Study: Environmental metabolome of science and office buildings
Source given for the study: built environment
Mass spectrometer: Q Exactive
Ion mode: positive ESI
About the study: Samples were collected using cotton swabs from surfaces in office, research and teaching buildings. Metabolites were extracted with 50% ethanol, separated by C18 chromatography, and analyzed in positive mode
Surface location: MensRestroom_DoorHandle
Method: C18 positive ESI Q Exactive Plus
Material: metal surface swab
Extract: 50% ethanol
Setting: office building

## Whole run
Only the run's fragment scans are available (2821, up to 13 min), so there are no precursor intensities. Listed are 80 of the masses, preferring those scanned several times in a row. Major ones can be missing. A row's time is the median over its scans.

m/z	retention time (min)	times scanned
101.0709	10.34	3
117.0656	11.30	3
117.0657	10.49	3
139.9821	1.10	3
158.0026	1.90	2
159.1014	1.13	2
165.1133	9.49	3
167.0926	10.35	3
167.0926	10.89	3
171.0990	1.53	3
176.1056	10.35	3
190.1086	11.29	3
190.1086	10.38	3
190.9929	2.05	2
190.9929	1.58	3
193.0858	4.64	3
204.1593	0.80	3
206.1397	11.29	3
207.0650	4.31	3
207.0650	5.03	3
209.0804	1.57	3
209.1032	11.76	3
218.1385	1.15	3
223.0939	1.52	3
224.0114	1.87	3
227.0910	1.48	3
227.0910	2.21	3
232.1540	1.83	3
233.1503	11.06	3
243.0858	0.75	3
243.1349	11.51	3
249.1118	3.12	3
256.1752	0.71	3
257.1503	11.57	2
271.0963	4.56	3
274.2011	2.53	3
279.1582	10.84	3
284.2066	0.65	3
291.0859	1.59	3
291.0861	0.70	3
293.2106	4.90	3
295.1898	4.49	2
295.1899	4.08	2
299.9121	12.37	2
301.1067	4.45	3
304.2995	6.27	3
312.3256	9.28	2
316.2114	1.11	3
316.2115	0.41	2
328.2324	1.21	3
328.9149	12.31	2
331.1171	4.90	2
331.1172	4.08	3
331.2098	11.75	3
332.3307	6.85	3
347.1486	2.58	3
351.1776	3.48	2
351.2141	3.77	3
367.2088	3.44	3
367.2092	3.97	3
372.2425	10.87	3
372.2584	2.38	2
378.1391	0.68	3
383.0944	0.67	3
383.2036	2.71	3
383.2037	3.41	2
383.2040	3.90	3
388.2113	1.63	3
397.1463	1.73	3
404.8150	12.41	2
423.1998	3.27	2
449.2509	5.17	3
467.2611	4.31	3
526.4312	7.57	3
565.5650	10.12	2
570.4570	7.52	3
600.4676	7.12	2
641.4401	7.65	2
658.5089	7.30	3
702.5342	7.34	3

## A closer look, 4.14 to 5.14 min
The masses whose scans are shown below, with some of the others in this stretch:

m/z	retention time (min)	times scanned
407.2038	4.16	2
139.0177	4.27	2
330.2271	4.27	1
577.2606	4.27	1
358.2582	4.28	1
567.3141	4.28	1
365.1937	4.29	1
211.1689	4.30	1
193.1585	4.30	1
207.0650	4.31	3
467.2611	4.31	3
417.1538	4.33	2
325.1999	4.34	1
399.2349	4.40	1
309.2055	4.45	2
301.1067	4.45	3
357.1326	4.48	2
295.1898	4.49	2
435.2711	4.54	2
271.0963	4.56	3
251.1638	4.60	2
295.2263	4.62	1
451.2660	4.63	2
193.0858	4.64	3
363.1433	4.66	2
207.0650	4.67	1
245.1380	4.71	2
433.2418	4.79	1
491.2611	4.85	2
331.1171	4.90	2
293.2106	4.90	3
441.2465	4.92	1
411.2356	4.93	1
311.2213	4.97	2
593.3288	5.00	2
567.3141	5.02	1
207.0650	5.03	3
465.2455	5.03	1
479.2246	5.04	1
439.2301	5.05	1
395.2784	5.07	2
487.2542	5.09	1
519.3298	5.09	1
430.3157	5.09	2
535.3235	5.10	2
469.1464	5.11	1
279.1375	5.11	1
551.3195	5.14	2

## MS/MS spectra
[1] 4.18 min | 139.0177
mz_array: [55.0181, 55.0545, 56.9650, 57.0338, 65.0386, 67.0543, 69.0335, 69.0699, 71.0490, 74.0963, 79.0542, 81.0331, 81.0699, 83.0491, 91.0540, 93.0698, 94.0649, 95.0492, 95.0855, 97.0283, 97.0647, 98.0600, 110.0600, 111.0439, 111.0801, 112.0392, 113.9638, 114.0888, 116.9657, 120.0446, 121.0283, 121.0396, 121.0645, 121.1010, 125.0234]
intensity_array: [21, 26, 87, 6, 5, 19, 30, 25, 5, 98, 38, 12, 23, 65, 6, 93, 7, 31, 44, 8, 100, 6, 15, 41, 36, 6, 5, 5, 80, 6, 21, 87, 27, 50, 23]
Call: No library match. Formula: undetermined. Small ions: 65.0386 C5H5+, 57.0338 C3H5O+, 55.0545 C4H7+.

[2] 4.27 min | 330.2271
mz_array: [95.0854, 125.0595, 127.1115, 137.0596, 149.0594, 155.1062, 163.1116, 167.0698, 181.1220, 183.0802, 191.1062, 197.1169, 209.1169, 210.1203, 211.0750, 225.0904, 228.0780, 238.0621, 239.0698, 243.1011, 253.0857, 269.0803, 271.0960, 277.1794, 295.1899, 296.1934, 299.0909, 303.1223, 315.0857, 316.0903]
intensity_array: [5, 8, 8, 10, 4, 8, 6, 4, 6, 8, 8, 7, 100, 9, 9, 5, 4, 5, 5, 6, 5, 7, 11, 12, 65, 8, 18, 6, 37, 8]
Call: Likely formula C17H28O5 ([M+NH4]+, ion C17H32NO5+). Some main peaks are unassigned, so the spectrum may be mixed.

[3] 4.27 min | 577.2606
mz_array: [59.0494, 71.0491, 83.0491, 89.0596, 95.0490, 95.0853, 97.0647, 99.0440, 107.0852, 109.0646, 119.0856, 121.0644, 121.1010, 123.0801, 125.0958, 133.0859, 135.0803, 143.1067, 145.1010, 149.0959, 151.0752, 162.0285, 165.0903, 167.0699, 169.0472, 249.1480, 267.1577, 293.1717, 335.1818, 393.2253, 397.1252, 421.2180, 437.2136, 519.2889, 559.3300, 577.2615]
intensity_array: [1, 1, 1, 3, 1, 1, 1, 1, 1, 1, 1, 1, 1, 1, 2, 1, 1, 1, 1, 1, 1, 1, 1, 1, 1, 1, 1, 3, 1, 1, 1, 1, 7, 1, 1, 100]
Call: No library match. Formula candidates: C28H42NaO11+, score 0.20. Small ions: 151.0752 C9H11O2+, 149.0959 C10H13O+, 145.1010 C11H13+, 143.1067 C8H15O2+, 135.0803 C9H11O+, 133.0859 C6H13O3+, 125.0958 C8H13O+, 123.0801 C8H11O+, 121.1010 C9H13+, 121.0644 C8H9O+, 119.0856 C9H11+, 109.0646 C7H9O+, 107.0852 C8H11+, 99.0440 C5H7O2+, 97.0647 C6H9O+, 95.0853 C7H11+, 95.0490 C6H7O+, 89.0596 C4H9O2+, 83.0491 C5H7O+, 71.0491 C4H7O+, 59.0494 C3H7O+. Possible markers: 133.0859 (polyethylene glycol unit), 89.0596 (polyethylene glycol unit).

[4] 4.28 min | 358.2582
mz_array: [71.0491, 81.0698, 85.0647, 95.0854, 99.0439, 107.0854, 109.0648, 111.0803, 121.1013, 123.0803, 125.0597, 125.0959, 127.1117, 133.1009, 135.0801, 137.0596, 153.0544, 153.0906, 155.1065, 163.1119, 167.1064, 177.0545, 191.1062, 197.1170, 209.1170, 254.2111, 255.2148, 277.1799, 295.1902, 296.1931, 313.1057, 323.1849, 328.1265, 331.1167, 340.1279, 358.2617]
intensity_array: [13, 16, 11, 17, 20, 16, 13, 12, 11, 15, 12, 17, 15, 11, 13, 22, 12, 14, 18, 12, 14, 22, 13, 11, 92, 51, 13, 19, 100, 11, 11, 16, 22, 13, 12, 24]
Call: Best ion formula, uncertain: C19H36NO5+.
Annotated peaks:
  358.2617 C19H36NO5+ (precursor)
  295.1902 C17H27O4+
  277.1799 C17H25O3+
  254.2111 C15H28NO2+ (loss of C4H8O3)
  197.1170 C11H17O3+ (loss of C8H19NO2)
  191.1062 C12H15O2+
  177.0545 C10H9O3+
  167.1064 C10H15O2+ (loss of C9H21NO3)
  163.1119 C11H15O+
  155.1065 C9H15O2+
  153.0906 C9H13O2+
  153.0544 C8H9O3+
  137.0596 C8H9O2+
  135.0801 C9H11O+
  133.1009 C10H13+
  127.1117 C8H15O+
  125.0959 C8H13O+
  125.0597 C7H9O2+
  123.0803 C8H11O+
  121.1013 C9H13+
  111.0803 C7H11O+
  109.0648 C7H9O+
  107.0854 C8H11+
  99.0439 C5H7O2+
  95.0854 C7H11+
  85.0647 C5H9O+
  81.0698 C6H9+
  71.0491 C4H7O+

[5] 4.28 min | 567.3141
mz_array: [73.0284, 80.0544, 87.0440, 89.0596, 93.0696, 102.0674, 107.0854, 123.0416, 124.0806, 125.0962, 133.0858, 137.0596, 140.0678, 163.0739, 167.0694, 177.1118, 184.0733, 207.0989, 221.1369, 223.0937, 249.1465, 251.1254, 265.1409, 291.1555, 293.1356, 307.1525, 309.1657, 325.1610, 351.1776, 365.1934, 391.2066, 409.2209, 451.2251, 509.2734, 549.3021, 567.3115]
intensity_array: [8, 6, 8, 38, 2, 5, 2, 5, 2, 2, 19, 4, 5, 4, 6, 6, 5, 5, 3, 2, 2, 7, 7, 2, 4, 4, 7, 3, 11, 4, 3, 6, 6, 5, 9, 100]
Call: Best ion formula, uncertain: C28H48NaO10+. A better scan would help confirm this.
Annotated peaks:
  567.3115 C28H48NaO10+ (precursor)
  549.3021 C28H46NaO9+ (loss of H2O)
  409.2209 C22H33O7+
  365.1934 C18H30NaO6+
  351.1776 C17H28NaO6+
  325.1610 C15H26NaO6+
  293.1356 C14H22NaO5+
  291.1555 C15H24NaO4+
  265.1409 C13H22NaO4+
  251.1254 C12H20NaO4+
  249.1465 C13H22NaO3+
  223.0937 C10H16NaO4+
  207.0989 C10H16NaO3+
  177.1118 C8H17O4+
  167.0694 C9H11O3+
  137.0596 C8H9O2+
  133.0858 C6H13O3+
  125.0962 C8H13O+
  123.0416 C5H8NaO2+
  107.0854 C8H11+
  93.0696 C7H9+
  89.0596 C4H9O2+
  87.0440 C4H7O2+
  73.0284 C3H5O2+

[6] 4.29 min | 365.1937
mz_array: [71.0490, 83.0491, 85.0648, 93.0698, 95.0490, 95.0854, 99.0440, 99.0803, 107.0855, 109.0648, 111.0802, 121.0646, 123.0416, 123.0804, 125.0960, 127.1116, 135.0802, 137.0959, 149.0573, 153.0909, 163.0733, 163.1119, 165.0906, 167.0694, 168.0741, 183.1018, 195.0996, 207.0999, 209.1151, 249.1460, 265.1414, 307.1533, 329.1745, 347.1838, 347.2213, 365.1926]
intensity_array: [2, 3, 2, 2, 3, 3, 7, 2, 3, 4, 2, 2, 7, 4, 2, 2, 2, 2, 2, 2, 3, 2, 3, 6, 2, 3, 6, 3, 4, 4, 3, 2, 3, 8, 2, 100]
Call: Best ion formula, uncertain: C18H30NaO6+. A better scan would help confirm this.
Annotated peaks:
  365.1926 C18H30NaO6+ (precursor)
  265.1414 C13H22NaO4+ (loss of C5H8O2)
  249.1460 C13H22NaO3+ (loss of C5H8O3)
  209.1151 C10H18NaO3+ (loss of C8H12O3)
  207.0999 C10H16NaO3+ (loss of C8H14O3)
  195.0996 C9H16NaO3+ (loss of C9H14O3)
  183.1018 C10H15O3+ (loss of C8H15NaO3)
  167.0694 C9H11O3+ (loss of C9H19NaO3)
  165.0906 C10H13O2+
  163.1119 C11H15O+
  163.0733 C8H12NaO2+
  153.0909 C9H13O2+
  149.0573 C7H10NaO2+
  137.0959 C9H13O+
  135.0802 C9H11O+
  127.1116 C8H15O+
  125.0960 C8H13O+
  123.0804 C8H11O+
  123.0416 C5H8NaO2+
  121.0646 C8H9O+
  111.0802 C7H11O+
  109.0648 C7H9O+
  107.0855 C8H11+
  99.0803 C6H11O+
  99.0440 C5H7O2+
  95.0854 C7H11+
  95.0490 C6H7O+
  93.0698 C7H9+
  85.0648 C5H9O+
  83.0491 C5H7O+
  71.0490 C4H7O+

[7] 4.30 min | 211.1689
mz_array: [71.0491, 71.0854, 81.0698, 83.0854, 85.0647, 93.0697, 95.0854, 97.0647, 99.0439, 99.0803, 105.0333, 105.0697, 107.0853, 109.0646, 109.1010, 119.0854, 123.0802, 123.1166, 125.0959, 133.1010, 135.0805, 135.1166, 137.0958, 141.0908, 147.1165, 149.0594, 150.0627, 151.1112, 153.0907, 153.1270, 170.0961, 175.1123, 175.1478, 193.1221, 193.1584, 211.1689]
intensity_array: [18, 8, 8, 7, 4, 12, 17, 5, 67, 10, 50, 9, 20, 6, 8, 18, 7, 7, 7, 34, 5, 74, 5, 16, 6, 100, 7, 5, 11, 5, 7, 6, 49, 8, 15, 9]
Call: Likely formula C13H22O2 ([M+H]+, ion C13H23O2+).
Annotated peaks:
  211.1689 C13H23O2+ (precursor)
  193.1584 C13H21O+ (loss of H2O)
  175.1478 C13H19+ (loss of 2 H2O)
  153.1270 C10H17O+ (loss of C3H6O)
  153.0907 C9H13O2+ (loss of C4H10)
  151.1112 C10H15O+ (loss of C3H8O)
  147.1165 C11H15+
  141.0908 C8H13O2+ (loss of C5H10)
  137.0958 C9H13O+ (loss of C4H10O)
  135.1166 C10H15+ (loss of C3H8O2)
  133.1010 C10H13+
  125.0959 C8H13O+ (loss of C5H10O)
  123.1166 C9H15+ (loss of C4H8O2)
  123.0802 C8H11O+ (loss of C5H12O)
  109.1010 C8H13+ (loss of C5H10O2)
  109.0646 C7H9O+ (loss of C6H14O)
  107.0853 C8H11+ (loss of C5H12O2)
  105.0697 C8H9+
  99.0803 C6H11O+ (loss of C7H12O)
  99.0439 C5H7O2+ (loss of C8H16)
  97.0647 C6H9O+ (loss of C7H14O)
  95.0854 C7H11+ (loss of C6H12O2)
  93.0697 C7H9+ (loss of C6H14O2)
  85.0647 C5H9O+ (loss of C8H14O)
  83.0854 C6H11+ (loss of C7H12O2)
  81.0698 C6H9+ (loss of C7H14O2)
  71.0854 C5H11+ (loss of C8H12O2)
  71.0491 C4H7O+ (loss of C9H16O)

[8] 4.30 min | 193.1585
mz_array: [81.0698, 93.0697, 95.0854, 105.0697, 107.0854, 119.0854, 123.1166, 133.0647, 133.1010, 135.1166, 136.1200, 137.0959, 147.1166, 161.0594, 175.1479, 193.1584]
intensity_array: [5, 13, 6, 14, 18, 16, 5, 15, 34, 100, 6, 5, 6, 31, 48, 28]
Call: Appears at about the same time as scan 7, and the two masses fit one molecule, C13H22O2, as [M+H]+ there and [M+H-H2O]+ here. So this ion is probably C13H21O+.
Structure candidates for C13H20O [M+H]+, most likely first:
  Ionone, CC(=O)C=CC1C(C)=CCCC1(C)C, p=5%
  1-(3-methyl-6-prop-1-en-2-ylcyclohex-2-en-1-yl)propan-2-one, C=C(C)C1CCC(C)=CC1CC(C)=O, p=5%
  pseudoionone, CC(=O)C=CC=C(C)CCC=C(C)C, p=4%
  something else, p=86%
Annotated peaks:
  193.1584 C13H21O+ (precursor)
  175.1479 C13H19+ (loss of H2O)
  147.1166 C11H15+ (loss of C2H6O)
  137.0959 C9H13O+ (loss of C4H8)
  135.1166 C10H15+ (loss of C3H6O)
  133.1010 C10H13+ (loss of C3H8O)
  123.1166 C9H15+ (loss of C4H6O)
  119.0854 C9H11+ (loss of C4H10O)
  107.0854 C8H11+ (loss of C5H10O)
  105.0697 C8H9+ (loss of C5H12O)
  95.0854 C7H11+ (loss of C6H10O)
  93.0697 C7H9+ (loss of C6H12O)
  81.0698 C6H9+ (loss of C7H12O)

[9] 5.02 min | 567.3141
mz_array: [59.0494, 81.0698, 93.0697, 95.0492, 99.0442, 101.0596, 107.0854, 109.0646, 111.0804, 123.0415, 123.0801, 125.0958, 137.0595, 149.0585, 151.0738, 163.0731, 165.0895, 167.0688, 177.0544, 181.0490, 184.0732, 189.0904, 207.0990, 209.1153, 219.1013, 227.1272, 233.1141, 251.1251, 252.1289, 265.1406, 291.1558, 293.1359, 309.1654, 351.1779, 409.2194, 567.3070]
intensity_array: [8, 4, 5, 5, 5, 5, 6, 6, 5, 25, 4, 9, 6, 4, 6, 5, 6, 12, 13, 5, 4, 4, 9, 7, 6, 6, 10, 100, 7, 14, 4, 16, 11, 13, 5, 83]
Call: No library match. Formula: undetermined. Small ions: 125.0958 C8H13O+, 109.0646 C7H9O+, 107.0854 C8H11+, 101.0596 C5H9O2+, 99.0442 C5H7O2+, 93.0697 C7H9+, 59.0494 C3H7O+.

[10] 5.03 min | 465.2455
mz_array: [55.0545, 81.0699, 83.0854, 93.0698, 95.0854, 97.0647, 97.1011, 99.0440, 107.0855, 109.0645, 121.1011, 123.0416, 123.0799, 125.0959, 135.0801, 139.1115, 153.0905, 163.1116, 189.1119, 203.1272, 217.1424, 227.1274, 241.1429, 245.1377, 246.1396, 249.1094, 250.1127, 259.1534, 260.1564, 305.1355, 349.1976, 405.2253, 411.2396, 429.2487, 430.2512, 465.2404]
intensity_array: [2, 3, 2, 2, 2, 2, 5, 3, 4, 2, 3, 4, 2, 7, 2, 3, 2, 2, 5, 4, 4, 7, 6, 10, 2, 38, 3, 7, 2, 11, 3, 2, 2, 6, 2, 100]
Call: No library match. Formula candidates: C23H38NaO8+, score 0.22. Small ions: 139.1115 C9H15O+, 125.0959 C8H13O+, 123.0799 C8H11O+, 121.1011 C9H13+, 109.0645 C7H9O+, 107.0855 C8H11+, 99.0440 C5H7O2+, 97.1011 C7H13+, 95.0854 C7H11+, 93.0698 C7H9+, 81.0699 C6H9+, 55.0545 C4H7+.

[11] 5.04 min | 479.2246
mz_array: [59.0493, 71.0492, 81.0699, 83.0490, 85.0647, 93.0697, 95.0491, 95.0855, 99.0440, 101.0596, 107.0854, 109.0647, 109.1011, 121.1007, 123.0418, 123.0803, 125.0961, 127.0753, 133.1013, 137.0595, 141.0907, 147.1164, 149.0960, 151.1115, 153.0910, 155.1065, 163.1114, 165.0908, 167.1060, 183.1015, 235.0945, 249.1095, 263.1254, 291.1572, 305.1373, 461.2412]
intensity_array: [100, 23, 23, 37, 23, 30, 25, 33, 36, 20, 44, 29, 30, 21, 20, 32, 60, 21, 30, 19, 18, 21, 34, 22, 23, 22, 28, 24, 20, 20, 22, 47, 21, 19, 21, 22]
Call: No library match. Formula candidates: C23H36NaO9+, score 0.29. Small ions: 165.0908 C10H13O2+, 163.1114 C11H15O+, 155.1065 C9H15O2+, 153.0910 C9H13O2+, 151.1115 C10H15O+, 149.0960 C10H13O+, 147.1164 C11H15+, 141.0907 C8H13O2+, 133.1013 C10H13+, 127.0753 C7H11O2+, 125.0961 C8H13O+, 123.0803 C8H11O+, 121.1007 C9H13+, 109.1011 C8H13+, 109.0647 C7H9O+, 107.0854 C8H11+, 101.0596 C5H9O2+, 99.0440 C5H7O2+, 95.0855 C7H11+, 95.0491 C6H7O+, 93.0697 C7H9+, 85.0647 C5H9O+, 83.0490 C5H7O+, 81.0699 C6H9+, 71.0492 C4H7O+, 59.0493 C3H7O+.

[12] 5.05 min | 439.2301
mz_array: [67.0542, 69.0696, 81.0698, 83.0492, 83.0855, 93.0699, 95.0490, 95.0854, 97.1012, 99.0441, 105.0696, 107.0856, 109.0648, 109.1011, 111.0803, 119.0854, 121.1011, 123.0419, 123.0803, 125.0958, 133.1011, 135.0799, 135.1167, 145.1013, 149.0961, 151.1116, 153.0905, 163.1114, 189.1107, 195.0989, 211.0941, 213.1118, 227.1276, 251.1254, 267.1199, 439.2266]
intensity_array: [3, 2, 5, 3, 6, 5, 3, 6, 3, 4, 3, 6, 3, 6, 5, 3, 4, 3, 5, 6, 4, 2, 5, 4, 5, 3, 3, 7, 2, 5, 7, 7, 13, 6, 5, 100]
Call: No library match. Formula candidates: C21H36NaO8+, score 0.17. Small ions: 163.1114 C11H15O+, 151.1116 C10H15O+, 149.0961 C10H13O+, 145.1013 C11H13+, 135.1167 C10H15+, 135.0799 C9H11O+, 133.1011 C10H13+, 125.0958 C8H13O+, 123.0803 C8H11O+, 121.1011 C9H13+, 119.0854 C9H11+, 111.0803 C7H11O+, 109.1011 C8H13+, 109.0648 C7H9O+, 107.0856 C8H11+, 105.0696 C8H9+, 99.0441 C5H7O2+, 97.1012 C7H13+, 95.0854 C7H11+, 95.0490 C6H7O+, 93.0699 C7H9+, 83.0855 C6H11+, 83.0492 C5H7O+, 81.0698 C6H9+, 69.0696 C5H9+, 67.0542 C5H7+.

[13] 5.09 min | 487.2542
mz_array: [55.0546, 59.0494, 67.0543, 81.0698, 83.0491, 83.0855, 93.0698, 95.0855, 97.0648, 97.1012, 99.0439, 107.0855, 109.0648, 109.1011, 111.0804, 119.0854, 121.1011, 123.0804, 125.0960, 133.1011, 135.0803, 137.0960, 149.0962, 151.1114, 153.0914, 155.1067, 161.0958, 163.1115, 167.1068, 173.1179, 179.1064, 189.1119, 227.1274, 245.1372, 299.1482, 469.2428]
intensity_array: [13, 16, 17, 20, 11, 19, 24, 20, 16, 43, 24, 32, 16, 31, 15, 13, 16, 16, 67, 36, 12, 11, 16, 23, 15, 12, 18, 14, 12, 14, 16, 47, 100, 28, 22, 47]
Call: Best ion formula, uncertain: C24H39O10+.
Annotated peaks:
  469.2428 C24H37O9+ (loss of H2O)
  299.1482 C15H23O6+ (loss of C9H16O4)
  245.1372 C12H21O5+
  227.1274 C12H19O4+
  189.1119 C9H17O4+
  179.1064 C11H15O2+
  173.1179 C9H17O3+
  167.1068 C10H15O2+
  163.1115 C11H15O+
  161.0958 C11H13O+
  155.1067 C9H15O2+
  153.0914 C9H13O2+
  151.1114 C10H15O+
  149.0962 C10H13O+
  137.0960 C9H13O+
  135.0803 C9H11O+
  133.1011 C10H13+
  125.0960 C8H13O+
  123.0804 C8H11O+
  121.1011 C9H13+
  119.0854 C9H11+
  111.0804 C7H11O+
  109.1011 C8H13+
  109.0648 C7H9O+
  107.0855 C8H11+
  99.0439 C5H7O2+
  97.1012 C7H13+
  97.0648 C6H9O+
  95.0855 C7H11+
  93.0698 C7H9+
  83.0855 C6H11+
  83.0491 C5H7O+
  81.0698 C6H9+
  67.0543 C5H7+
  59.0494 C3H7O+
  55.0546 C4H7+

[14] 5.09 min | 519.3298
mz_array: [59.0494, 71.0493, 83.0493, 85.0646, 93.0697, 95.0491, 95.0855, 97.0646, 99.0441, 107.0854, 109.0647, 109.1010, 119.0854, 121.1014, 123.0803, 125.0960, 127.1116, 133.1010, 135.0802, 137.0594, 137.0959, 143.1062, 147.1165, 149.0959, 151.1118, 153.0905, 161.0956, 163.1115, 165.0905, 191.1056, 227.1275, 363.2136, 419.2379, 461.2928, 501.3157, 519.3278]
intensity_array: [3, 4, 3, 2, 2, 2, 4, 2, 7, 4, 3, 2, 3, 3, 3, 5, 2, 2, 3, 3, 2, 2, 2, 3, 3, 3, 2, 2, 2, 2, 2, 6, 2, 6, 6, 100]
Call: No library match. Formula: undetermined. Small ions: 163.1115 C11H15O+, 151.1118 C10H15O+, 149.0959 C10H13O+, 147.1165 C11H15+, 143.1062 C8H15O2+, 137.0959 C9H13O+, 135.0802 C9H11O+, 133.1010 C10H13+, 127.1116 C8H15O+, 125.0960 C8H13O+, 123.0803 C8H11O+, 121.1014 C9H13+, 119.0854 C9H11+, 109.1010 C8H13+, 109.0647 C7H9O+, 107.0854 C8H11+, 99.0441 C5H7O2+, 97.0646 C6H9O+, 95.0855 C7H11+, 95.0491 C6H7O+, 93.0697 C7H9+, 85.0646 C5H9O+, 83.0493 C5H7O+, 71.0493 C4H7O+, 59.0494 C3H7O+.

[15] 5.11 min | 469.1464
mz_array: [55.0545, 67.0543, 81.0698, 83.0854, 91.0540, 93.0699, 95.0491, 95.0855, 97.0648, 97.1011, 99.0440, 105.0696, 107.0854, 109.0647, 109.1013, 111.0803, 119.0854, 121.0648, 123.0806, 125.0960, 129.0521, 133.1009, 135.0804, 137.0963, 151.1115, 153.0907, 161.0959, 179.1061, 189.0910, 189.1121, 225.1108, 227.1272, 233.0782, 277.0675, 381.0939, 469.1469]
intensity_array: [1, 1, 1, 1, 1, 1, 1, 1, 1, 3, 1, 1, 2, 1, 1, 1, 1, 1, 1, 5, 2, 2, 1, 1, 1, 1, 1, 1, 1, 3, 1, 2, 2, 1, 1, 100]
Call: Best ion formula, uncertain: C23H26NaO9+.
Annotated peaks:
  469.1469 C23H26NaO9+ (precursor)
  381.0939 C19H18NaO7+ (loss of C4H8O2)
  277.0675 C12H14NaO6+ (loss of C11H12O3)
  233.0782 C11H14NaO4+
  227.1272 C12H19O4+
  189.1121 C9H17O4+
  189.0910 C12H13O2+
  179.1061 C11H15O2+
  161.0959 C11H13O+
  153.0907 C9H13O2+
  151.1115 C10H15O+
  137.0963 C9H13O+
  135.0804 C9H11O+
  133.1009 C10H13+
  129.0521 C4H10NaO3+
  125.0960 C8H13O+
  123.0806 C8H11O+
  121.0648 C8H9O+
  119.0854 C9H11+
  111.0803 C7H11O+
  109.1013 C8H13+
  109.0647 C7H9O+
  107.0854 C8H11+
  105.0696 C8H9+
  99.0440 C5H7O2+
  97.1011 C7H13+
  97.0648 C6H9O+
  95.0855 C7H11+
  95.0491 C6H7O+
  93.0699 C7H9+
  91.0540 C7H7+
  83.0854 C6H11+
  81.0698 C6H9+
  67.0543 C5H7+
  55.0545 C4H7+

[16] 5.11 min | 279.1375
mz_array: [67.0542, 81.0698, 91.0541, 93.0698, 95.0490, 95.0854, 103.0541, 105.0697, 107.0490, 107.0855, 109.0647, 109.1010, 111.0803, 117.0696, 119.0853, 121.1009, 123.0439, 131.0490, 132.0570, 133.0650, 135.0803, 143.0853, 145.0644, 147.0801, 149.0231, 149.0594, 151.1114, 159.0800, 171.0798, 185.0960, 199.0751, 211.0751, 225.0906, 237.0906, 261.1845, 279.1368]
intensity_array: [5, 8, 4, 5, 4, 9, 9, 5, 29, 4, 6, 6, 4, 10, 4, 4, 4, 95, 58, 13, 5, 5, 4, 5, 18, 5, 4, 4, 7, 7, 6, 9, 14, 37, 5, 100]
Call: Best ion formula, uncertain: C19H19O2+.
Annotated peaks:
  279.1368 C19H19O2+ (precursor)
  237.0906 C16H13O2+ (loss of C3H6)
  225.0906 C15H13O2+ (loss of C4H6)
  211.0751 C14H11O2+ (loss of C5H8)
  199.0751 C13H11O2+ (loss of C6H8)
  185.0960 C13H13O+ (loss of C6H6O)
  171.0798 C12H11O+ (loss of C7H8O)
  159.0800 C11H11O+ (loss of C8H8O)
  149.0594 C9H9O2+ (loss of C10H10)
  147.0801 C10H11O+ (loss of C9H8O)
  145.0644 C10H9O+ (loss of C9H10O)
  143.0853 C11H11+ (loss of C8H8O2)
  135.0803 C9H11O+ (loss of C10H8O)
  133.0650 C9H9O+ (loss of C10H10O)
  132.0570 C9H8O+•
  131.0490 C9H7O+ (loss of C10H12O)
  123.0439 C7H7O2+ (loss of C12H12)
  121.1009 C9H13+ (loss of C10H6O2)
  119.0853 C9H11+ (loss of C10H8O2)
  117.0696 C9H9+ (loss of C10H10O2)
  111.0803 C7H11O+ (loss of C12H8O)
  109.1010 C8H13+ (loss of C11H6O2)
  109.0647 C7H9O+ (loss of C12H10O)
  107.0855 C8H11+ (loss of C11H8O2)
  107.0490 C7H7O+ (loss of C12H12O)
  105.0697 C8H9+ (loss of C11H10O2)
  103.0541 C8H7+ (loss of C11H12O2)
  95.0854 C7H11+ (loss of C12H8O2)
  95.0490 C6H7O+ (loss of C13H12O)
  93.0698 C7H9+ (loss of C12H10O2)
  91.0541 C7H7+ (loss of C12H12O2)
  81.0698 C6H9+ (loss of C13H10O2)
  67.0542 C5H7+

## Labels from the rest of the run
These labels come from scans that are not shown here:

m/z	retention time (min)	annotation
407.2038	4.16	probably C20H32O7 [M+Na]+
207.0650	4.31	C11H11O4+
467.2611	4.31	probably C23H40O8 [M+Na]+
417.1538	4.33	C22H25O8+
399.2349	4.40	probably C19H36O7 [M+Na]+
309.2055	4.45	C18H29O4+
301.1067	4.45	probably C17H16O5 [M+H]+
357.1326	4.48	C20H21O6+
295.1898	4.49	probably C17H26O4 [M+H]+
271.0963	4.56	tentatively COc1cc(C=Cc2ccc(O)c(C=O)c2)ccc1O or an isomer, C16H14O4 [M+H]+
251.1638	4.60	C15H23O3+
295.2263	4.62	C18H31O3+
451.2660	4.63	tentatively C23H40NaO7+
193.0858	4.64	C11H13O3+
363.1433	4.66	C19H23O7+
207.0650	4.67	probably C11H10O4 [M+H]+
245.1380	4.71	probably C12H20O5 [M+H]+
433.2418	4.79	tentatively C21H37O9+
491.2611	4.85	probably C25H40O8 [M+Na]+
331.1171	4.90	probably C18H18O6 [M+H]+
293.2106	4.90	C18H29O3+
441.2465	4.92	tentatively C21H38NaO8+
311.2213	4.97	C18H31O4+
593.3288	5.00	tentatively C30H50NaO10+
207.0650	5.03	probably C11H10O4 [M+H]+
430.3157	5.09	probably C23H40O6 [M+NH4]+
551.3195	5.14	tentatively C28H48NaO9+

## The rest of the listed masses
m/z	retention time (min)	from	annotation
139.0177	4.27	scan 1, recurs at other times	no label (perhaps background, or a peak's tail)
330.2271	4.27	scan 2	probably C17H28O5 [M+NH4]+ (the spectrum may be mixed)
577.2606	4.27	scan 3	no label
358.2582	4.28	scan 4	tentatively C19H36NO5+
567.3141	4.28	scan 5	tentatively C28H48NaO10+
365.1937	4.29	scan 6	tentatively C18H30NaO6+
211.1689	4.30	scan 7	probably C13H22O2 [M+H]+
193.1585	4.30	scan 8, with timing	probably [M+H-H2O]+ of the molecule that gives 211.1689 (C13H22O2)
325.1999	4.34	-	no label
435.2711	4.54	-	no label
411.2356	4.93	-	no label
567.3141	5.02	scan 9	no label
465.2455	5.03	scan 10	no label
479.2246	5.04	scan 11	no label
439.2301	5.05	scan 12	no label
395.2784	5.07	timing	probably [M+H-H2O]+ of the molecule that gives 430.3157 (C23H40O6)
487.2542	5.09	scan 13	tentatively C24H39O10+
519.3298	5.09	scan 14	no label
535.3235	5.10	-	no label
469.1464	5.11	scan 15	tentatively C23H26NaO9+
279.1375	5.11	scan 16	tentatively C19H19O2+

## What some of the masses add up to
- At 4.30 min, 2 masses probably come from one molecule, C13H22O2: 211.1689 [M+H]+ and 193.1585 [M+H-H2O]+.
- At 5.09 min, 2 masses probably come from one molecule, C23H40O6: 430.3157 [M+NH4]+ and 395.2784 [M+H-H2O]+.